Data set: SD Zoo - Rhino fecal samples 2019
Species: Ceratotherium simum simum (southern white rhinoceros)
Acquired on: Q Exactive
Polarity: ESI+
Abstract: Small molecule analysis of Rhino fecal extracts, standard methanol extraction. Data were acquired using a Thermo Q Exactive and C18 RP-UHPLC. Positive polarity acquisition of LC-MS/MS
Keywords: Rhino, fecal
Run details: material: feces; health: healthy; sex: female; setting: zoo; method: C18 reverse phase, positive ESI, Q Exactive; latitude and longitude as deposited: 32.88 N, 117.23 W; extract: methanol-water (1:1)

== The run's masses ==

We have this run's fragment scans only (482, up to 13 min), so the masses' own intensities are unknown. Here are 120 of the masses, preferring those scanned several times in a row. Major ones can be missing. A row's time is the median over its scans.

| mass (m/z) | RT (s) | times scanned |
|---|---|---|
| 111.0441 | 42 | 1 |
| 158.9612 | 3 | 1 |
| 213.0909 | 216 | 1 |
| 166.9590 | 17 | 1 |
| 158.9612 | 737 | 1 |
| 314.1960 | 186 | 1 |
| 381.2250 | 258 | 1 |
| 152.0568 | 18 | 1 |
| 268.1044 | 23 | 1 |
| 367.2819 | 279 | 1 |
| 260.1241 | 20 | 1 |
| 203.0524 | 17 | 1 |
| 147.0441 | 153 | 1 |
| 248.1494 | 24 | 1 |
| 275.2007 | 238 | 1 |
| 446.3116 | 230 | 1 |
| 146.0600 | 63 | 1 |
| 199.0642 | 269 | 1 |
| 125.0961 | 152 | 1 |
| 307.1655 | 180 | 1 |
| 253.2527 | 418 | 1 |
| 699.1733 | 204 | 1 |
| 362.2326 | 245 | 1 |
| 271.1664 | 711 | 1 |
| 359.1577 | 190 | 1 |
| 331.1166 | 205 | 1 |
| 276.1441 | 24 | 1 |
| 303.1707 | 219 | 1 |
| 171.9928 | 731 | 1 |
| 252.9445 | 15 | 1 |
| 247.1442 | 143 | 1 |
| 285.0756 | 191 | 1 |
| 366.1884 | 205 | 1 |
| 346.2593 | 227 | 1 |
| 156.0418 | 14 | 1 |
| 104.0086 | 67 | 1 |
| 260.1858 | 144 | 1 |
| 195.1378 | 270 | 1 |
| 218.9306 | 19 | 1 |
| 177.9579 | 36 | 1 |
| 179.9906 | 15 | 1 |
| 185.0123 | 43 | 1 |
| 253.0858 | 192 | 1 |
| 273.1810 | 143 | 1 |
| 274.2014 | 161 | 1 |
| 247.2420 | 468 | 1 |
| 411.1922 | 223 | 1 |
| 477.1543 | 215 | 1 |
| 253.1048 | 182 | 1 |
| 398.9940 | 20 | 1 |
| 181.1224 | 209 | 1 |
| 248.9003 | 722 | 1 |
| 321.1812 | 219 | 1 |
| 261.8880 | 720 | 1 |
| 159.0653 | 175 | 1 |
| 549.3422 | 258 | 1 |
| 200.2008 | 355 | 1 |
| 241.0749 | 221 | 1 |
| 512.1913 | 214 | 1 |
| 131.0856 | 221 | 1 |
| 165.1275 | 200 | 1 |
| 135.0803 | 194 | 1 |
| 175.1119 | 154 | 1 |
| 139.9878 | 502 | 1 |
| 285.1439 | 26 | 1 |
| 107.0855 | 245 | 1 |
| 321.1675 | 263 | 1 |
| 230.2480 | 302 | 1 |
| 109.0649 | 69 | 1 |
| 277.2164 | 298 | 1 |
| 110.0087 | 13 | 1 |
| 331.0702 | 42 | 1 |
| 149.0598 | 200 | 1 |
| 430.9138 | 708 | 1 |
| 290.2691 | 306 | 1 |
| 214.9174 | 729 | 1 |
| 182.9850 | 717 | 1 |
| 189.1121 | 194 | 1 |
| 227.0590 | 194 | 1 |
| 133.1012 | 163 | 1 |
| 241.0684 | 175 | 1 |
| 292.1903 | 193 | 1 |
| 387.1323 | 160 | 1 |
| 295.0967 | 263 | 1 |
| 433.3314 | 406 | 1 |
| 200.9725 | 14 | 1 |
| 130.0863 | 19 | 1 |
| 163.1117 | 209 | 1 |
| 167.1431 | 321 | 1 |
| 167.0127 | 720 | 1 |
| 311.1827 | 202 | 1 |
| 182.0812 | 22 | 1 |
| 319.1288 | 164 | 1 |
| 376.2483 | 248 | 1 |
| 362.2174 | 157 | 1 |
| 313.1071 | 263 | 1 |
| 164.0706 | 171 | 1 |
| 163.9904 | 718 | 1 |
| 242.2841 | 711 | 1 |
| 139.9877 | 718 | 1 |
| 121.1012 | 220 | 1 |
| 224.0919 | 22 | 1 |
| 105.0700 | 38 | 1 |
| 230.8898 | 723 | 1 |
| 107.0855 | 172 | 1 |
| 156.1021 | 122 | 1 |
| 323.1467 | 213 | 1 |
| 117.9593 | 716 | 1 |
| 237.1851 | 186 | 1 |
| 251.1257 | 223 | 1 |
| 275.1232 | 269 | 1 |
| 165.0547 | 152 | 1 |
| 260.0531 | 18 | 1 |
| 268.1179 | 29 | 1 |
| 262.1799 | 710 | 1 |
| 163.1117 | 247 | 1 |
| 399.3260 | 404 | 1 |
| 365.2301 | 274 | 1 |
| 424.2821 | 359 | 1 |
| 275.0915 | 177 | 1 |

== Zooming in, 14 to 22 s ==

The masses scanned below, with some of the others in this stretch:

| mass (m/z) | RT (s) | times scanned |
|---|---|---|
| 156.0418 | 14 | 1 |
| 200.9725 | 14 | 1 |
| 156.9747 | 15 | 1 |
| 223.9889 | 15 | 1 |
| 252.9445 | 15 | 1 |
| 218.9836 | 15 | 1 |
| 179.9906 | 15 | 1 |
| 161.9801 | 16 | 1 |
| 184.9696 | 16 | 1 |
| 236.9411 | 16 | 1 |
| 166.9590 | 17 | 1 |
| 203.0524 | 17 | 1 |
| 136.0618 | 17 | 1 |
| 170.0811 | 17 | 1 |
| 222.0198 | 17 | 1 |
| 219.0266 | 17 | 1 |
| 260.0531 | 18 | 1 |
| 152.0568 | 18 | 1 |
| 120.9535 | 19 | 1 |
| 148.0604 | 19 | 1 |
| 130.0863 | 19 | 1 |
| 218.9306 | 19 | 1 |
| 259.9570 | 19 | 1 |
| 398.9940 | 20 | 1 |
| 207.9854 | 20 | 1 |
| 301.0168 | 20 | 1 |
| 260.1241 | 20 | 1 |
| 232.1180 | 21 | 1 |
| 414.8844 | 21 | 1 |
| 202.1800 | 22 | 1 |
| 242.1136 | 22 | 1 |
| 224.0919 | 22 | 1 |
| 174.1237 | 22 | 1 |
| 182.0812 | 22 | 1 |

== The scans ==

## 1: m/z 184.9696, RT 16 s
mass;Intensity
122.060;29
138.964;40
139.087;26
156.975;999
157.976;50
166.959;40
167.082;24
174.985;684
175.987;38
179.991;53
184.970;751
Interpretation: Likely inorganic or metal-containing ion. A better scan would help confirm this. Confidence 0.78.

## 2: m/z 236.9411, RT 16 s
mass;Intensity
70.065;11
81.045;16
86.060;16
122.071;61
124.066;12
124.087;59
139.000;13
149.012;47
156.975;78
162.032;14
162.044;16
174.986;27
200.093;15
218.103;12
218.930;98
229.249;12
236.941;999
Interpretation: Likely inorganic or metal-containing ion. A better scan would help confirm this. Confidence 0.78.

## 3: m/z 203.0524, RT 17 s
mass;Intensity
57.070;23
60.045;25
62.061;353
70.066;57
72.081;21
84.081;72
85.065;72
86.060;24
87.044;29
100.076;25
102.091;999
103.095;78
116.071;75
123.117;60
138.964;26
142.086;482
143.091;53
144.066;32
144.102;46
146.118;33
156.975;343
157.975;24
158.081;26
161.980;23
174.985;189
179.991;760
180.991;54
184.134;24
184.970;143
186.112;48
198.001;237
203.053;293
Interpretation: Ion formula probably C6H12NaO6+. A better scan would help confirm this. Much of the strong signal is not assigned to this ion.

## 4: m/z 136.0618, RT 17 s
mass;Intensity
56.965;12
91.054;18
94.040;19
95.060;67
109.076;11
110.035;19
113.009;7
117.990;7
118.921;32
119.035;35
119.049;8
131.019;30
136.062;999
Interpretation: Ion formula C5H6N5+; adduct and structure open.

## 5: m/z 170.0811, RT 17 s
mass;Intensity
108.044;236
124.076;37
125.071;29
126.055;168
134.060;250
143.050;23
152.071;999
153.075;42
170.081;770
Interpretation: [M+H]+ of C8H11NO3, probably pyridoxine, Cc1ncc(CO)c(CO)c1O. Confidence 0.80. Class: Pyridines and derivatives.
Peak formulas, by exact mass: 170.081: C8H12NO3+ (precursor); 152.071: C8H10NO2+ (H2O lost); 134.060: C8H8NO+ (2 H2O lost); 126.055: C6H8NO2+ (C2H4O lost); 108.044: C6H6NO+ (C2H6O2 lost)
Possible structures for C8H11NO3 [M+H]+ (probability): pyridoxine, Cc1ncc(CO)c(CO)c1O, p=0.80; none of these, p=0.20

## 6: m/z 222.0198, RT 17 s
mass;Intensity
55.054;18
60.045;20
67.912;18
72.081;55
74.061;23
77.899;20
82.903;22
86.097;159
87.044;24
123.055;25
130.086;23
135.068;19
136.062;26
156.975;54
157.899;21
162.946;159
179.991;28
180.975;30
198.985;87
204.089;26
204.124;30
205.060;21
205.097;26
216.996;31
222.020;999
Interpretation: Precursor loses C3H9N to 162.946. Low-mass fragments fit 87.044 C4H7O2+.

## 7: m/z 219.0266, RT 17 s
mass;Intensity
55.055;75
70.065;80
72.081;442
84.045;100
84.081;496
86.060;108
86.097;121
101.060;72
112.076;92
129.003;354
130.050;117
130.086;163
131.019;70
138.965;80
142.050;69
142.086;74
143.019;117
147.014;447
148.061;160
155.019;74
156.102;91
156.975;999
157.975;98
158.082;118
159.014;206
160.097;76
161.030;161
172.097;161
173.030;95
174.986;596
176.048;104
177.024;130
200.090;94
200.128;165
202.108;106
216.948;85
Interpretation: Low-mass fragments fit 142.050 C6H8NO3+, 130.050 C5H8NO3+, 86.060 C4H8NO+, 84.045 C4H6NO+, 70.065 C4H8N+.

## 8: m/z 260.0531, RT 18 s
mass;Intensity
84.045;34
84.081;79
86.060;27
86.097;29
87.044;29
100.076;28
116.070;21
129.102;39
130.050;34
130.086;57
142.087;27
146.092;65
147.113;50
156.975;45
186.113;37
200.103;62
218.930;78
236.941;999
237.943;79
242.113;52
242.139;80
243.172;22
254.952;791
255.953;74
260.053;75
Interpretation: Ion formula probably C8H15KNO6+. This ion alone may not settle the call. Much of the strong signal is not assigned to this ion.

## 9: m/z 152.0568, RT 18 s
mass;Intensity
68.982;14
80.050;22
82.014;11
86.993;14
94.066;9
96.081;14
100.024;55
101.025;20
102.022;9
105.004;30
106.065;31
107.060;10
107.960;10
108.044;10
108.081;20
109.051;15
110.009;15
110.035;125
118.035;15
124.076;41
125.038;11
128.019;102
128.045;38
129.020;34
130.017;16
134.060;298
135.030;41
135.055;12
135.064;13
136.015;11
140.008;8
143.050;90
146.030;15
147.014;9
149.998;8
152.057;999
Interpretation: Ion formula C5H6N5O+; adduct and structure open.

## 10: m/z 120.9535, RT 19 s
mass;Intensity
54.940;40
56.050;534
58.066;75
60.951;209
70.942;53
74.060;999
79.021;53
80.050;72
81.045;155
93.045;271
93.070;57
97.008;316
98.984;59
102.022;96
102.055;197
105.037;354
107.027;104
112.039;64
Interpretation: No annotation.

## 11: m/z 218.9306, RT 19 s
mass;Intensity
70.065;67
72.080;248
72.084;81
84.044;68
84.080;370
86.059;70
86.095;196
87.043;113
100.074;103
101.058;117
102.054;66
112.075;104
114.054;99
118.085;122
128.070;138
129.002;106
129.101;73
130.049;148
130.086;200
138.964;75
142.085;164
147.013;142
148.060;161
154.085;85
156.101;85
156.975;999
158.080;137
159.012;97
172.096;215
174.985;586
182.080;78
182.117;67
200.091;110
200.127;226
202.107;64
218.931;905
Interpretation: No confident match or formula.

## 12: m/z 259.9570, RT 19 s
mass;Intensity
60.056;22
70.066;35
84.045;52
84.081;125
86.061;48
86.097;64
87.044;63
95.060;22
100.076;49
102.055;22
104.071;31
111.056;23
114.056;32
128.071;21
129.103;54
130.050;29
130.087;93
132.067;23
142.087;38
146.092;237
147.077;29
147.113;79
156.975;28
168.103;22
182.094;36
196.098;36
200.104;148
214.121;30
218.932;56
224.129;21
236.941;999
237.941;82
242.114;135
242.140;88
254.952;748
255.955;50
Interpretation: Unassigned.

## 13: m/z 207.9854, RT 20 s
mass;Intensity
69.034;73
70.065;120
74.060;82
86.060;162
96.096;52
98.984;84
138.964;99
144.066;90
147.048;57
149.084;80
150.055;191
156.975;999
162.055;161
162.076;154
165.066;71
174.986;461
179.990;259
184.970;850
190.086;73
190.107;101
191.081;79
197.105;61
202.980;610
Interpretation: Likely inorganic or metal-containing ion. A better scan would help confirm this. Confidence 0.78.

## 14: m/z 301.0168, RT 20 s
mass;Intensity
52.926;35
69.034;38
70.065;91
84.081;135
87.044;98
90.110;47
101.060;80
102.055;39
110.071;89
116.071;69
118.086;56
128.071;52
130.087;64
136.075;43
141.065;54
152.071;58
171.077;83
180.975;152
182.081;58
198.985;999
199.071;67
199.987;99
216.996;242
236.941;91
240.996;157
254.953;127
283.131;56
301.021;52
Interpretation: Precursor loses C2H4O2 to 240.996. Low-mass fragments fit 87.044 C4H7O2+, 84.081 C5H10N+, 70.065 C4H8N+.

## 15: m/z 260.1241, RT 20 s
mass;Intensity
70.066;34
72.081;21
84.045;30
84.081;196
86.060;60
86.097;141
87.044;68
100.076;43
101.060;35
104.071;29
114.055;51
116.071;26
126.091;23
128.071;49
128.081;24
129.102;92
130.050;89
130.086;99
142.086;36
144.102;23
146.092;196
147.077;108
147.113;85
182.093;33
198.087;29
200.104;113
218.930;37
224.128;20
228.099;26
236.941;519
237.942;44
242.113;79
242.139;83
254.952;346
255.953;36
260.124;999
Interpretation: C10H18N3O5+; most likely C10H17N3O5 as [M+H]+. No structure assigned. Confidence 0.85. Class: Carboxylic acids and derivatives.
Peak formulas, by exact mass: 260.124: C10H18N3O5+ (precursor); 242.113: C10H16N3O4+ (H2O lost); 228.099: C9H14N3O4+ (CH4O lost); 198.087: C8H12N3O3+ (C2H6O2 lost); 182.093: C8H12N3O2+ (C2H6O3 lost); 147.113: C6H15N2O2+; 147.077: C5H11N2O3+; 146.092: C5H12N3O2+; 144.102: C7H14NO2+; 142.086: C7H12NO2+; 130.086: C6H12NO2+; 130.050: C5H8NO3+; 129.102: C6H13N2O+; 128.081: C5H10N3O+; 128.071: C6H10NO2+; 126.091: C7H12NO+; 116.071: C5H10NO2+; 114.055: C5H8NO2+; 104.071: C4H10NO2+; 101.060: C5H9O2+; 100.076: C5H10NO+; 87.044: C4H7O2+; 86.097: C5H12N+; 86.060: C4H8NO+; 84.081: C5H10N+; 84.045: C4H6NO+; 72.081: C4H10N+; 70.066: C4H8N+

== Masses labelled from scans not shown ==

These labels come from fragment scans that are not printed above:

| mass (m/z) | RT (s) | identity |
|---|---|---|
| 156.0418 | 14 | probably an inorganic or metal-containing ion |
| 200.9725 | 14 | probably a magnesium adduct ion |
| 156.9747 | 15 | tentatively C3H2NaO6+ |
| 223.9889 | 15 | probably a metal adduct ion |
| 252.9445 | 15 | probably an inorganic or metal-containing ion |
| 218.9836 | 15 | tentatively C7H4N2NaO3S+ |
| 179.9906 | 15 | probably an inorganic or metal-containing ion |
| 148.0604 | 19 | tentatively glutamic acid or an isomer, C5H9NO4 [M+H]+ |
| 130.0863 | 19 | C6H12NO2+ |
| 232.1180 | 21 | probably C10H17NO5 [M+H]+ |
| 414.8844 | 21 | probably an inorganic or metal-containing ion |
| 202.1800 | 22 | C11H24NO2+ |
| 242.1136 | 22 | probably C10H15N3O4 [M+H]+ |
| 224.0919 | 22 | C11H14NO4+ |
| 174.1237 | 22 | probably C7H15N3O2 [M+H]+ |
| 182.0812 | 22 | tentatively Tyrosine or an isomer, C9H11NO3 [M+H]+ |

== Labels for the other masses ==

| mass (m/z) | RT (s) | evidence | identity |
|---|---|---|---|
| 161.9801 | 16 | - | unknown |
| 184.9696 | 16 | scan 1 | probably an inorganic or metal-containing ion |
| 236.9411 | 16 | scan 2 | probably an inorganic or metal-containing ion |
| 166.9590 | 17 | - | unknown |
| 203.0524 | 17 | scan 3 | tentatively C6H12NaO6+ (the spectrum may be mixed) |
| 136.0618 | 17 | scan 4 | probably C5H6N5+ |
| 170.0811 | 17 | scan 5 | likely pyridoxine, C8H11NO3 [M+H]+ |
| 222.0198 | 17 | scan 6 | unknown |
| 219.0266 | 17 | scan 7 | unknown |
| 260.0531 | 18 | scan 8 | tentatively C8H15KNO6+ (the spectrum may be mixed) |
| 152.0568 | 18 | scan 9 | probably C5H6N5O+ |
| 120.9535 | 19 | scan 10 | unknown |
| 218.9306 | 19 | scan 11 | unknown |
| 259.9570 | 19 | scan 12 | unknown |
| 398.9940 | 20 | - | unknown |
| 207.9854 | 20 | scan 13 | probably an inorganic or metal-containing ion |
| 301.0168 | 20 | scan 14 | unknown |
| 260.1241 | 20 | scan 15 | probably C10H17N3O5 [M+H]+ |